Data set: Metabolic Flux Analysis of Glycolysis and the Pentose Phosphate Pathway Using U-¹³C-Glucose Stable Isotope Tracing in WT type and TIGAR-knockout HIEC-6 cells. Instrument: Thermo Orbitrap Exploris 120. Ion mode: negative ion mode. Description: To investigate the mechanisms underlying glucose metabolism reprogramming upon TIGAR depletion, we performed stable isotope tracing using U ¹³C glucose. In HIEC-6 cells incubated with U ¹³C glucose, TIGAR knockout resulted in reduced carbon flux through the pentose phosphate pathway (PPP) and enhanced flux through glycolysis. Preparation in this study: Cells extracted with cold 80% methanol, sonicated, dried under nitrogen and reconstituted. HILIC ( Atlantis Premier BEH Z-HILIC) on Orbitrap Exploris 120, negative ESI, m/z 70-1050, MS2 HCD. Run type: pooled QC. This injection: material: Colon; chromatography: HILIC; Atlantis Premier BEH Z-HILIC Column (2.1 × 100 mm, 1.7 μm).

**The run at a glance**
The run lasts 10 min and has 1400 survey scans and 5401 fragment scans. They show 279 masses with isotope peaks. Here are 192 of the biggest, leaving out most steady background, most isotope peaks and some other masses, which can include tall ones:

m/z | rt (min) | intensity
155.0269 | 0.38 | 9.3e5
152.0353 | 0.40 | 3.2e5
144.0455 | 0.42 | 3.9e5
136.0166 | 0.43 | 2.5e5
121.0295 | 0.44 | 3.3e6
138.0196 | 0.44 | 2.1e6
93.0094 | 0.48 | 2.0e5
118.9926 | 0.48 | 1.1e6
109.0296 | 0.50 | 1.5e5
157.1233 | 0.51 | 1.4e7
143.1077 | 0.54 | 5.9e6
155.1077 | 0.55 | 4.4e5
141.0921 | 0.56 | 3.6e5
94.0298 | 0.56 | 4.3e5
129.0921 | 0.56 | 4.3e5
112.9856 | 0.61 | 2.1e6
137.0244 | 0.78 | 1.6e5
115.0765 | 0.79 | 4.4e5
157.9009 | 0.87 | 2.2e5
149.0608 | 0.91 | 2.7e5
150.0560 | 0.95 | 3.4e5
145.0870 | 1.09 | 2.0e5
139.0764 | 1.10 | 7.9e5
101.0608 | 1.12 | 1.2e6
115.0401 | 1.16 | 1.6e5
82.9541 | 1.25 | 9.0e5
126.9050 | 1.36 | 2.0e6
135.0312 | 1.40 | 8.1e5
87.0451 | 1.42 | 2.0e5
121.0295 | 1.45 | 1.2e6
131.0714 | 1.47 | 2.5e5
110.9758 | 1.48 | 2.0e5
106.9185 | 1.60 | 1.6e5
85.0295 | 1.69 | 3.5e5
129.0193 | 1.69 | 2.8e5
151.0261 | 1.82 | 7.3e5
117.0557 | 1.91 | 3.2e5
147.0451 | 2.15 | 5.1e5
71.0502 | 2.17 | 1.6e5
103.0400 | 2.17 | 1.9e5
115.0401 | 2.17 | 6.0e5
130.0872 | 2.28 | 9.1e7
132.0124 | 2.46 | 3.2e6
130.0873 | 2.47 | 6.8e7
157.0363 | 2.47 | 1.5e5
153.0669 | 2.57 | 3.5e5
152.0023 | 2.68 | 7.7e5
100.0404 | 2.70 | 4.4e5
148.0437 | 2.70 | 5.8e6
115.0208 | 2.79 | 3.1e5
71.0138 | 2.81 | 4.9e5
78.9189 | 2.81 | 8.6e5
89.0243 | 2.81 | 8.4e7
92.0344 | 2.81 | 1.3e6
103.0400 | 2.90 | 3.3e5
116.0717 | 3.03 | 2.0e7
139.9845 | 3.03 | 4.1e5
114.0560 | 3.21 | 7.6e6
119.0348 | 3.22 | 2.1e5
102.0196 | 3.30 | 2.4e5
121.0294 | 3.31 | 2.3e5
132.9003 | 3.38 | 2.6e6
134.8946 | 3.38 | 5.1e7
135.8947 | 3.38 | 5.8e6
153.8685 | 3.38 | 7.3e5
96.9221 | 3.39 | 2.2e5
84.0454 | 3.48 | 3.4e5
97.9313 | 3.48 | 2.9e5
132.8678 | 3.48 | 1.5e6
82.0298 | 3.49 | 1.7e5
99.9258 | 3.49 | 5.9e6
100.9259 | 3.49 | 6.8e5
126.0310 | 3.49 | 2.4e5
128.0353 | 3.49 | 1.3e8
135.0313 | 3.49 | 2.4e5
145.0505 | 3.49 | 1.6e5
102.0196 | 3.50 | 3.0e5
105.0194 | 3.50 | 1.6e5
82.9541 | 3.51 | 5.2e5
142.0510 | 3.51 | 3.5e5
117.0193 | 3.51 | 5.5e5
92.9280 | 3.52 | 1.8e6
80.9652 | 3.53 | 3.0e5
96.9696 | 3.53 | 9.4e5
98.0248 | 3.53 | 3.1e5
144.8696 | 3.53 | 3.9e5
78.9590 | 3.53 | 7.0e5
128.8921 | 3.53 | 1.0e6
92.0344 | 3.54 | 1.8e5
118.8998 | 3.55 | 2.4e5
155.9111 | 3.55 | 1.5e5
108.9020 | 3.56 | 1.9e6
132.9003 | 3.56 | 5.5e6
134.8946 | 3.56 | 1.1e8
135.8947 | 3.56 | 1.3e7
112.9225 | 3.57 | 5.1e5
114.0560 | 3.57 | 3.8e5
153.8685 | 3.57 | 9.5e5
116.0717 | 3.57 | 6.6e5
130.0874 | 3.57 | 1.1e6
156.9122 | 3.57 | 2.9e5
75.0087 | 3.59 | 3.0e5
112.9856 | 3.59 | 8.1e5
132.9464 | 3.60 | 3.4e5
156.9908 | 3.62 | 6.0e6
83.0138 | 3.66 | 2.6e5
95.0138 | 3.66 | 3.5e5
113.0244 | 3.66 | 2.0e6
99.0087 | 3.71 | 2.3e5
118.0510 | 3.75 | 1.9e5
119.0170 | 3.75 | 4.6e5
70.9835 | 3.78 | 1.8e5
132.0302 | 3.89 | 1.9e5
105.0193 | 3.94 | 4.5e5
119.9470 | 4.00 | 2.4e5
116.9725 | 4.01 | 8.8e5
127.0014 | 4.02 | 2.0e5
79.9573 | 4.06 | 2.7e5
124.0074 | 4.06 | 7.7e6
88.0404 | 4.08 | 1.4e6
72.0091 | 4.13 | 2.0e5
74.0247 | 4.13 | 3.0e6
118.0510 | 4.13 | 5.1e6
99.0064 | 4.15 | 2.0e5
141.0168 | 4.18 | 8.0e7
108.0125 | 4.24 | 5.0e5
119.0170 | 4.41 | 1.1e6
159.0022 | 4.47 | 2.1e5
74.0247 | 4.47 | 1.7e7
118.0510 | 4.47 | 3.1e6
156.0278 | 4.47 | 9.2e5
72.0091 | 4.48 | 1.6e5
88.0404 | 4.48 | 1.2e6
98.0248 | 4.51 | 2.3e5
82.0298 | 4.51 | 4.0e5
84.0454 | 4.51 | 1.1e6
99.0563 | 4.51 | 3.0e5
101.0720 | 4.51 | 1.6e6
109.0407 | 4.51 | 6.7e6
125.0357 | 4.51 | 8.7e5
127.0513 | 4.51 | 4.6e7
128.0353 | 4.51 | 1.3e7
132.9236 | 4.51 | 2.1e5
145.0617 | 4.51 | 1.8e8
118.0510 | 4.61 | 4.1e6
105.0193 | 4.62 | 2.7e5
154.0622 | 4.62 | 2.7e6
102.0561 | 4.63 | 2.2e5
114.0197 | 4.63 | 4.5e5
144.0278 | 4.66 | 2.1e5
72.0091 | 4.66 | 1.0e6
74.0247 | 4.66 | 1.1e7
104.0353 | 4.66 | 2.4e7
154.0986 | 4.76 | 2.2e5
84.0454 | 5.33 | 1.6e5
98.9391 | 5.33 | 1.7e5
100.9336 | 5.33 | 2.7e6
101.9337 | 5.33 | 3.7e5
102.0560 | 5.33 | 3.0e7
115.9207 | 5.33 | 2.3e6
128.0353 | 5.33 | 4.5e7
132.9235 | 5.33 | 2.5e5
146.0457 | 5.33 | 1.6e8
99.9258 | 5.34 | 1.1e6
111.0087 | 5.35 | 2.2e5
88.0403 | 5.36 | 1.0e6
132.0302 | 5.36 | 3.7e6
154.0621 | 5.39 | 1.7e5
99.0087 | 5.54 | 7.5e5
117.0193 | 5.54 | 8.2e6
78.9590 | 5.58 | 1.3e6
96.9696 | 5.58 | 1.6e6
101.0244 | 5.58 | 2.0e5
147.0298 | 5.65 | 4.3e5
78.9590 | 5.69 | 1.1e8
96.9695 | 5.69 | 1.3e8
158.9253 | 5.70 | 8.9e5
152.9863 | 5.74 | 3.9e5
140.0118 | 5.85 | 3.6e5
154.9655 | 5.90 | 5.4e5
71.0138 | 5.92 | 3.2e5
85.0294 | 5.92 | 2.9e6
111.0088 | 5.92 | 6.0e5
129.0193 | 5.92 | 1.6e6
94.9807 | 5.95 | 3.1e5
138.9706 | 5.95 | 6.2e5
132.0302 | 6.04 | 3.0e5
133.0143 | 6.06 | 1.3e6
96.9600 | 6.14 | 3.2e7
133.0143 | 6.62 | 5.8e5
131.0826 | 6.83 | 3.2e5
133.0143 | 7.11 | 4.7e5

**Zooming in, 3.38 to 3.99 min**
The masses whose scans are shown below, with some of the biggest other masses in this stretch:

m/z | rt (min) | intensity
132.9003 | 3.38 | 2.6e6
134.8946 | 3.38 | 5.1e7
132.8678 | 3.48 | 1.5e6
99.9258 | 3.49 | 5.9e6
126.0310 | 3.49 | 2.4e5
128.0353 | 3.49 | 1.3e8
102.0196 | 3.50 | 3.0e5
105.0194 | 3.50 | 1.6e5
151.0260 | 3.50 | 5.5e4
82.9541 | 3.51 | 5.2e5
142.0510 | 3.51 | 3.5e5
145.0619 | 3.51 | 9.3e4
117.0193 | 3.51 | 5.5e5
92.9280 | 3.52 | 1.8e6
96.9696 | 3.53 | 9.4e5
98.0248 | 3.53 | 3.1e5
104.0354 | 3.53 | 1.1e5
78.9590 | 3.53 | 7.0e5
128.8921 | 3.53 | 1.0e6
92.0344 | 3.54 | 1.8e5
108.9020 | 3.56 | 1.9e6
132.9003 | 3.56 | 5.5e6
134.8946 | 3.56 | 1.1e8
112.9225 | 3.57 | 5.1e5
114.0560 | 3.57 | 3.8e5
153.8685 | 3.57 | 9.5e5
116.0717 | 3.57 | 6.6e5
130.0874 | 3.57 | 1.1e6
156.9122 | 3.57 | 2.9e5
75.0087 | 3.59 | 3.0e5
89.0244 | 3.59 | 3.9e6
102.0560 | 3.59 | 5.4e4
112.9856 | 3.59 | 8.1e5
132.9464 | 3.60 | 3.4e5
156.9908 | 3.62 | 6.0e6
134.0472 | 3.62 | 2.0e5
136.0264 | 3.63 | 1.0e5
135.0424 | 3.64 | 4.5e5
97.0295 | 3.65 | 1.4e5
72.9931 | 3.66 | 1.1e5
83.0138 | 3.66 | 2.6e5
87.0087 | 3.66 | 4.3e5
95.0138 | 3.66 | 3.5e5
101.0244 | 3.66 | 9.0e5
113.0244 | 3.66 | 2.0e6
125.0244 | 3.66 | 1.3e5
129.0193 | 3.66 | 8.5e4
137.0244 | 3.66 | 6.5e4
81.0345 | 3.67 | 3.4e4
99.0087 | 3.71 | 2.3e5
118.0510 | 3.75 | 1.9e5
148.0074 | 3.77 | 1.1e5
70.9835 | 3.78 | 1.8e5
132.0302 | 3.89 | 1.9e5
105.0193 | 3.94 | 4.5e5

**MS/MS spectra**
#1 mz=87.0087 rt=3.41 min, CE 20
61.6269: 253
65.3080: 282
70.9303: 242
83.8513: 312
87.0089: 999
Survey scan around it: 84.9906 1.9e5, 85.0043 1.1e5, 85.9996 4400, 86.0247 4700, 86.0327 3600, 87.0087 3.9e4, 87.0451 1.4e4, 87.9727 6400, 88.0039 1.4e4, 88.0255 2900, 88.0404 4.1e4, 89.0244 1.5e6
Composition C3H3O3-; not identified further. Another ion of the same compound would help confirm this. Much of the strong signal is not assigned to this ion.

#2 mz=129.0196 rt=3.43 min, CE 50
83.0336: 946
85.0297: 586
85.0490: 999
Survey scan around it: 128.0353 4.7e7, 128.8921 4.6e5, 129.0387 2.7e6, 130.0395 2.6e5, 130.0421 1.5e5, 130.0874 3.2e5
Composition C5H5O4-; not identified further. The spectrum may be mixed.

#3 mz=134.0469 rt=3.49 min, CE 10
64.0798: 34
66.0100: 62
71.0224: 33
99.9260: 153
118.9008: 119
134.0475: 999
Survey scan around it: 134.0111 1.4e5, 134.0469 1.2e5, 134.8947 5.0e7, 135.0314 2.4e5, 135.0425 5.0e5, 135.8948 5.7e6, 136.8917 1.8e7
Composition C5H4N5-; not identified further. A better scan would help confirm this. The spectrum may be mixed.

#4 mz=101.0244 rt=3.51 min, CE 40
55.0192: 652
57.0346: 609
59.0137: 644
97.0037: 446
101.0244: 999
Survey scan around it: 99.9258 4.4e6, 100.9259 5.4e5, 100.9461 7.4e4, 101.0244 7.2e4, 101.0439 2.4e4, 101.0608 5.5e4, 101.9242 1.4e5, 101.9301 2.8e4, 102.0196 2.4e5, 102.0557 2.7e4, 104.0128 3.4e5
Composition C4H5O3-; not identified further. Estimated probability 1.00.
Annotated peaks: 55.0192: C3H3O- (loss of CH2O2); 57.0346: C3H5O- (loss of CO2); 59.0137: C2H3O2- (loss of C2H2O); 101.0244: C4H5O3- (precursor)

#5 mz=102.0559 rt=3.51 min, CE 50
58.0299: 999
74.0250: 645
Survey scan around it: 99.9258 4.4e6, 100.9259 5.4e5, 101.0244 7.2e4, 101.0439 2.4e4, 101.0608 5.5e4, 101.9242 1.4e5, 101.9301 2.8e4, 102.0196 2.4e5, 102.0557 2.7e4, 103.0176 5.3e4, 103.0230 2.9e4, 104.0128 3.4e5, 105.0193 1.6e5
C4H8NO2-; most likely C4H9NO2 as [M-H]-. No structure assigned. Estimated probability 0.96.
Ranked candidates for C4H9NO2 [M-H]-: 0.15 N-Ethylglycine, CCNCC(=O)O; 0.05 N-(2-Hydroxyethyl)acetamide, CC(=O)NCCO; 0.80 other
Annotated peaks: 58.0299: C2H4NO- (loss of C2H4O); 74.0250: C2H4NO2- (loss of C2H4)

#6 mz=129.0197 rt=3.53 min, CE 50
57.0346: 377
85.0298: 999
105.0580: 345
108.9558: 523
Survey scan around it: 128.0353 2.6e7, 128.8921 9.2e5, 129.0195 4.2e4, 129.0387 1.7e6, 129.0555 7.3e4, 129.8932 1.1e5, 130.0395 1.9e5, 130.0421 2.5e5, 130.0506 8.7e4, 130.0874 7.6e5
Composition C5H5O4-; not identified further. Estimated probability 0.95.
Annotated peaks: 57.0346: C3H5O- (loss of C2O3); 85.0298: C4H5O2- (loss of CO2)

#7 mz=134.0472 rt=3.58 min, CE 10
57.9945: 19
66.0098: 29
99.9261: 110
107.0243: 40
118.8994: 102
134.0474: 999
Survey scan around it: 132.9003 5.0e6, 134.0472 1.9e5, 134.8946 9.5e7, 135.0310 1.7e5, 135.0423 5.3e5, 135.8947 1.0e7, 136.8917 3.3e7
Composition C5H4N5-; not identified further. The spectrum may be mixed.

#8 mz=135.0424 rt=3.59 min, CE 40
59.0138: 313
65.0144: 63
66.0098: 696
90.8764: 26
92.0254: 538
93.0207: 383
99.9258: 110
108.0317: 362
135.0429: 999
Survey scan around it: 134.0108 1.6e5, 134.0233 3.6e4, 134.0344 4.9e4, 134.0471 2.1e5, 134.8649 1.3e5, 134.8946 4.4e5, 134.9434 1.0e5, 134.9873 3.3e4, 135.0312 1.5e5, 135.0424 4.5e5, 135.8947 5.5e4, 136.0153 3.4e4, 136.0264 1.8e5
C4H3N6-; most likely C4H4N6 as [M-H]-. No structure assigned. Estimated probability 0.91.
Ranked candidates for C4H4N6 [M-H]-: 0.14 8-Azaadenine, Nc1ncnc2n[nH]nc12; 0.08 5H-imidazo[4,5-d]triazin-4-amine, Nc1nnnc2nc[nH]c12; 0.78 other

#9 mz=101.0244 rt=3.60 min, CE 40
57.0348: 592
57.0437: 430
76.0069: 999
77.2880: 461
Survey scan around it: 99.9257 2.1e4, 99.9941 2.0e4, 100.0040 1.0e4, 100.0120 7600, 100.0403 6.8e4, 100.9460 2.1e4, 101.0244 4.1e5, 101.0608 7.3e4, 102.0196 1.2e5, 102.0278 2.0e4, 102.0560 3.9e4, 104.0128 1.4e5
Composition C4H5O3-; not identified further. Much of the strong signal is not assigned to this ion.

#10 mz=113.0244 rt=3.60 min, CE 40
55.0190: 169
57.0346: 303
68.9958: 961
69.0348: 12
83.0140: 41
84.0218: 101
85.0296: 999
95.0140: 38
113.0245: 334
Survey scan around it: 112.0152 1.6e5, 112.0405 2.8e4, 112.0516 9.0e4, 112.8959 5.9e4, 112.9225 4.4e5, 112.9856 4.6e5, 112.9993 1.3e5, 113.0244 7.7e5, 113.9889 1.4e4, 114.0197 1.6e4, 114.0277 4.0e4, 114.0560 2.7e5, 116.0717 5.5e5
C5H5O3-; most likely C5H6O3 as [M-H]-. No structure assigned. Estimated probability 0.85. The spectrum may be mixed.
Ranked candidates for C5H6O3 [M-H]-: 0.34 CC1=C(O)C(=O)CO1; 0.05 2-oxopent-4-enoate, C=CCC(=O)C(=O)O; 0.04 3-hydroxy-4-methyl-2H-furan-5-one, CC1=C(O)COC1=O; 0.04 5-hydroxy-2-oxopent-3-enal, O=CC(=O)C=CCO; 0.04 1,5-dihydroxypenta-1,4-dien-3-one, O=C(C=CO)C=CO; 0.49 other
Annotated peaks: 55.0190: C3H3O- (loss of C2H2O2); 57.0346: C3H5O- (loss of C2O2); 83.0140: C4H3O2- (loss of CH2O); 85.0296: C4H5O2- (loss of CO); 113.0245: C5H5O3- (precursor)

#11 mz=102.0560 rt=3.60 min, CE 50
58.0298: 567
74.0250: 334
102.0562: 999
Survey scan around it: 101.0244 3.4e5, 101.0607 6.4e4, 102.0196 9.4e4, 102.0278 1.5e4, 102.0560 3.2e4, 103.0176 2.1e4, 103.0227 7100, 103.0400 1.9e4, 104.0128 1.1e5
C4H8NO2-; most likely C4H9NO2 as [M-H]-. No structure assigned. Estimated probability 0.96.
Ranked candidates for C4H9NO2 [M-H]-: 0.15 N-Ethylglycine, CCNCC(=O)O; 0.05 N-(2-Hydroxyethyl)acetamide, CC(=O)NCCO; 0.80 other
Annotated peaks: 58.0298: C2H4NO- (loss of C2H4O); 74.0250: C2H4NO2- (loss of C2H4); 102.0562: C4H8NO2- (precursor)

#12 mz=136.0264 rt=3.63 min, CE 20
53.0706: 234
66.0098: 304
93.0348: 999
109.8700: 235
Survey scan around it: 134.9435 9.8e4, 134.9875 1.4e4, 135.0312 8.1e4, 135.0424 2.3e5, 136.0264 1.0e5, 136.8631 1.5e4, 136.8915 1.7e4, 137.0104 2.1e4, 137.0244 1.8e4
Best ion formula, uncertain: C4H2N5O-. Much of the strong signal is not assigned to this ion.

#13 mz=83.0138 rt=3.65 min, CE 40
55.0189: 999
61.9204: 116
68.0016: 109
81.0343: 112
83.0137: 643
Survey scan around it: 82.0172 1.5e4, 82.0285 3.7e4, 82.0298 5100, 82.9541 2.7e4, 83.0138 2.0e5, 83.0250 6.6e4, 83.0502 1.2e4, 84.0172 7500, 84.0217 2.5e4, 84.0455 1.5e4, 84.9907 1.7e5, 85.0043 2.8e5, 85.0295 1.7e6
C4H3O2-; most likely C4H4O2 as [M-H]-. No structure assigned. Estimated probability 0.91.
Ranked candidates for C4H4O2 [M-H]-: 0.15 Penitricin D, C=C1C(=O)C1O; 0.06 2(5H)-Furanone, O=C1C=CCO1; 0.03 Diketene, C=C1CC(=O)O1; 0.76 other
Annotated peaks: 55.0189: C3H3O- (loss of CO); 83.0137: C4H3O2- (precursor)

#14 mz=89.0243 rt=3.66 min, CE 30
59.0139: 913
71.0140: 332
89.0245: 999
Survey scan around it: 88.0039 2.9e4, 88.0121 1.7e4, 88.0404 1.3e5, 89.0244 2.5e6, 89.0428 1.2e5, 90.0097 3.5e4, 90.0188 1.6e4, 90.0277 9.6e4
C3H5O3-; most likely C3H6O3 as [M-H]-. No structure assigned. Estimated probability 0.99. Likely class: Organooxygen compounds.
Ranked candidates for C3H6O3 [M-H]-: 0.35 Glyceraldehyde, O=CC(O)CO; 0.16 3-hydroxypropionic acid, O=C(O)CCO; 0.05 Lactic acid, CC(O)C(=O)O; 0.44 other
Annotated peaks: 59.0139: C2H3O2- (loss of CH2O); 71.0140: C3H3O2- (loss of H2O); 89.0245: C3H5O3- (precursor)

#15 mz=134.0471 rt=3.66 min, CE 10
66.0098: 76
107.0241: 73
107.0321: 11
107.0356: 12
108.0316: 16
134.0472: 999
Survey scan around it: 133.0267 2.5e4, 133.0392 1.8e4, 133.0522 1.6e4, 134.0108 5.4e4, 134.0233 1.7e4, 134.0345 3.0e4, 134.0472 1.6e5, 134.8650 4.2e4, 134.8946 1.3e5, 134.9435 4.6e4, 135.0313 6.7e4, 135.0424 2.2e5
Composition C5H4N5-; not identified further. Estimated probability 1.00.
Annotated peaks: 107.0356: C4H3N4- (loss of HCN); 134.0472: C5H4N5- (precursor)

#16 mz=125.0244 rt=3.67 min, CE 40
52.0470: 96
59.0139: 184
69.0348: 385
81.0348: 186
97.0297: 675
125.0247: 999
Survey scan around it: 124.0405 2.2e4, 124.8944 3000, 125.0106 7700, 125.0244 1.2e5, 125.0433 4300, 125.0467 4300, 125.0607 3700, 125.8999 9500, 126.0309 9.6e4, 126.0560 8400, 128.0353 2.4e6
Composition C6H5O3-; not identified further. Estimated probability 1.00.
Annotated peaks: 59.0139: C2H3O2- (loss of C4H2O); 69.0348: C4H5O- (loss of C2O2); 81.0348: C5H5O- (loss of CO2); 97.0297: C5H5O2- (loss of CO); 125.0247: C6H5O3- (precursor)

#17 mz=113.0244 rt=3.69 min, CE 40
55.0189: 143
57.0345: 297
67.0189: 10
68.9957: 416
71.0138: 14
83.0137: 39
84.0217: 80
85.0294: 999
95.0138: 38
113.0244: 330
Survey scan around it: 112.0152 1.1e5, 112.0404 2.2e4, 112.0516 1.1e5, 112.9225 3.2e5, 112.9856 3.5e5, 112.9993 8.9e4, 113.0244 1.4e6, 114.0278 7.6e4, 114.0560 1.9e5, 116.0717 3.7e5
C5H5O3-; most likely C5H6O3 as [M-H]-. No structure assigned. Estimated probability 0.97.
Ranked candidates for C5H6O3 [M-H]-: 0.37 CC1=C(O)C(=O)CO1; 0.12 2-hydroxypent-2-enedial, O=CCC=C(O)C=O; 0.04 2-hydroxy-5-methylfuran-3-one, CC1=CC(=O)C(O)O1; 0.47 other
Annotated peaks: 55.0189: C3H3O- (loss of C2H2O2); 57.0345: C3H5O- (loss of C2O2); 85.0294: C4H5O2- (loss of CO); 113.0244: C5H5O3- (precursor)

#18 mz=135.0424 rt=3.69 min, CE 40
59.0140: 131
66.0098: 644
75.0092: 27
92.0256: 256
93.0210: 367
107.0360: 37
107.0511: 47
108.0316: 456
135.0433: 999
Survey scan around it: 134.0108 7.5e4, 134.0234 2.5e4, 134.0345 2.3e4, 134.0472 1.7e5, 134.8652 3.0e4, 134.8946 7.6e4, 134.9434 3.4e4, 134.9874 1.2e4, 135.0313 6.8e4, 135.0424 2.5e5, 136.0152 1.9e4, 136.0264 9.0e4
C4H3N6-; most likely C4H4N6 as [M-H]-. No structure assigned. Estimated probability 0.97.
Ranked candidates for C4H4N6 [M-H]-: 0.08 [1,2,4]triazolo[1,5-a][1,3,5]triazin-7-amine, Nc1ncnc2ncnn12; 0.04 4,6-diamino-1,3,5-triazine-2-carbonitrile, N#Cc1nc(N)nc(N)n1; 0.88 other

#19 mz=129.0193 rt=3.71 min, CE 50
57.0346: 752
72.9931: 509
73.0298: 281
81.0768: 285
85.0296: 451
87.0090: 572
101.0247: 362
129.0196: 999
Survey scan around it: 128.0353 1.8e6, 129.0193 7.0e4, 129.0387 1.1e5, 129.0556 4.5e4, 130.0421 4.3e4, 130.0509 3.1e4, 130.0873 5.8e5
Composition C5H5O4-; not identified further. Estimated probability 1.00.
Annotated peaks: 57.0346: C3H5O- (loss of C2O3); 72.9931: C2HO3- (loss of C3H4O); 73.0298: C3H5O2- (loss of C2O2); 85.0296: C4H5O2- (loss of CO2); 87.0090: C3H3O3- (loss of C2H2O); 101.0247: C4H5O3- (loss of CO); 129.0196: C5H5O4- (precursor)

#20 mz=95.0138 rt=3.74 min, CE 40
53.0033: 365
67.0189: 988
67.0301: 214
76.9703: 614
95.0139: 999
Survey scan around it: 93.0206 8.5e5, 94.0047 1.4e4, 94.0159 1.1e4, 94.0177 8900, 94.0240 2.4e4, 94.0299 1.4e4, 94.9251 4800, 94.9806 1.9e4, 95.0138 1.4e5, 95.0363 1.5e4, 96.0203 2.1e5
C5H3O2-; most likely C5H4O2 as [M-H]-. No structure assigned. Estimated probability 0.86.
Ranked candidates for C5H4O2 [M-H]-: 0.12 5-hydroxypent-2-en-4-ynal, O=CC=CC#CO; 0.09 Furfural, O=Cc1ccco1; 0.04 3-methylidenecyclopropene-1-carboxylic acid, C=C1C=C1C(=O)O; 0.04 3-hydroxy-4-methylidenecyclobut-2-en-1-one, C=C1C(=O)C=C1O; 0.71 other
Annotated peaks: 53.0033: C3HO- (loss of C2H2O); 67.0189: C4H3O- (loss of CO); 95.0139: C5H3O2- (precursor)

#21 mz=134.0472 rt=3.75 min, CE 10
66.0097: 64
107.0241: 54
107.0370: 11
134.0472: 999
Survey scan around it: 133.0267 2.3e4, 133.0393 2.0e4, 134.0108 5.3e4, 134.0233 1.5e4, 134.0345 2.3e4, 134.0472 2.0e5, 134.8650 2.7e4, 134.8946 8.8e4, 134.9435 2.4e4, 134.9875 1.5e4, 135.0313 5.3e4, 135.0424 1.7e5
Composition C5H4N5-; not identified further. Estimated probability 1.00.
Annotated peaks: 107.0370: C4H3N4- (loss of HCN); 134.0472: C5H4N5- (precursor)

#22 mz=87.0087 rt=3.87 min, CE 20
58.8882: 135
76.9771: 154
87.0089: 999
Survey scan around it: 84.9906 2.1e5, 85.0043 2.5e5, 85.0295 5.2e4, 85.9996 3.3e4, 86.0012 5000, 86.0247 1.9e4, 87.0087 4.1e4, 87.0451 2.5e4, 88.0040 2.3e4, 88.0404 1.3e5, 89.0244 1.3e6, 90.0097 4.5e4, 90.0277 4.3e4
Best ion formula, uncertain: C3H3O3-. Another ion of the same compound would help confirm this.

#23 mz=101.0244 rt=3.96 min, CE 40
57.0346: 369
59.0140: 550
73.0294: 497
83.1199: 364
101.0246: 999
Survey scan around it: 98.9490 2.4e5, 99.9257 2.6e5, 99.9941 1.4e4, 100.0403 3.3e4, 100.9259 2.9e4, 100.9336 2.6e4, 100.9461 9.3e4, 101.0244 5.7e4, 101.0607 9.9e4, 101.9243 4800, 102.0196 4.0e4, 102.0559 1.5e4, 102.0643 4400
Composition C4H5O3-; not identified further. Estimated probability 1.00.
Annotated peaks: 57.0346: C3H5O- (loss of CO2); 59.0140: C2H3O2- (loss of C2H2O); 73.0294: C3H5O2- (loss of CO); 101.0246: C4H5O3- (precursor)

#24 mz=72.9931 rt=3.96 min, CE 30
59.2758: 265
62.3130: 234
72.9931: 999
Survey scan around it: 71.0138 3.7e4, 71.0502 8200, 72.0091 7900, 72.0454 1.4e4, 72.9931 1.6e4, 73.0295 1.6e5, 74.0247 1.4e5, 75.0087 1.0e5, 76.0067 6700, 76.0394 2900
Best ion formula, uncertain: C2HO3-. Another ion of the same compound would help confirm this. The spectrum may be mixed.

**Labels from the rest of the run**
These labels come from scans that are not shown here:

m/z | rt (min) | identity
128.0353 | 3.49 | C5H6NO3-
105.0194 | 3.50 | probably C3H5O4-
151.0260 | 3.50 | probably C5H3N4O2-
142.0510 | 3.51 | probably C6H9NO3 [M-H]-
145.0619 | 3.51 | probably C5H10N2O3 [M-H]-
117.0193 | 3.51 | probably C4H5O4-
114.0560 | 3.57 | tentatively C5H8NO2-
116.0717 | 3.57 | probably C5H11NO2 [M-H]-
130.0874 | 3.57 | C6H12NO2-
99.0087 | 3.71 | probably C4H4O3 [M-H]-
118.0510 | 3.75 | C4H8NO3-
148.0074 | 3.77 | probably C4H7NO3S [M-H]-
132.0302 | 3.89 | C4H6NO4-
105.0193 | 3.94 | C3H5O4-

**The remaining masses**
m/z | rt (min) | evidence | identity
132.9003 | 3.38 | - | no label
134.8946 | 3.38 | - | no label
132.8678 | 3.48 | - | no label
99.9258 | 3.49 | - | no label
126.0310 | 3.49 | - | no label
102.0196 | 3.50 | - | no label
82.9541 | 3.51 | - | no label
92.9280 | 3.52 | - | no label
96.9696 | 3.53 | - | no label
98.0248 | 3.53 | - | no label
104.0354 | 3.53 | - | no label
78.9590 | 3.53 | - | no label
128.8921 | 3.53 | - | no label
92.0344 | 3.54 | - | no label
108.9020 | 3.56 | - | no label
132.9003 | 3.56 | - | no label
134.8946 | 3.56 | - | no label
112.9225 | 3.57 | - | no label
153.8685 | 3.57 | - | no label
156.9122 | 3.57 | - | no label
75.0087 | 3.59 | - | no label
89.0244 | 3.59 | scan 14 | probably C3H6O3 [M-H]-
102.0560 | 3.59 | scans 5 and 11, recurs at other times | probably C4H9NO2 [M-H]- (perhaps background, or a peak's tail)
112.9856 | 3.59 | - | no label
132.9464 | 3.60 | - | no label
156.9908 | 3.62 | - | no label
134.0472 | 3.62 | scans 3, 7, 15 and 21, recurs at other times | probably C5H4N5- (the spectrum may be mixed) (perhaps background, or a peak's tail)
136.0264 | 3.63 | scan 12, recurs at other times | tentatively C4H2N5O- (the spectrum may be mixed) (perhaps background, or a peak's tail)
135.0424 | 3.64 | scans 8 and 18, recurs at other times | probably C4H4N6 [M-H]- (perhaps background, or a peak's tail)
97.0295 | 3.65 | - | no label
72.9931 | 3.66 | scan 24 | tentatively C2HO3- (the spectrum may be mixed)
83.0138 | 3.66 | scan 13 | probably C4H4O2 [M-H]-
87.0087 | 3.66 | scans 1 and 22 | probably C3H3O3- (the spectrum may be mixed)
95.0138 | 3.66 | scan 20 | probably C5H4O2 [M-H]-
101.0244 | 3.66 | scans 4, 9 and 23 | C4H5O3-
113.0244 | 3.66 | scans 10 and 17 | probably C5H6O3 [M-H]- (the spectrum may be mixed)
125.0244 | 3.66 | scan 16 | C6H5O3-
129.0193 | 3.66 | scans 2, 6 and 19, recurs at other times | probably C5H5O4- (the spectrum may be mixed) (perhaps background, or a peak's tail)
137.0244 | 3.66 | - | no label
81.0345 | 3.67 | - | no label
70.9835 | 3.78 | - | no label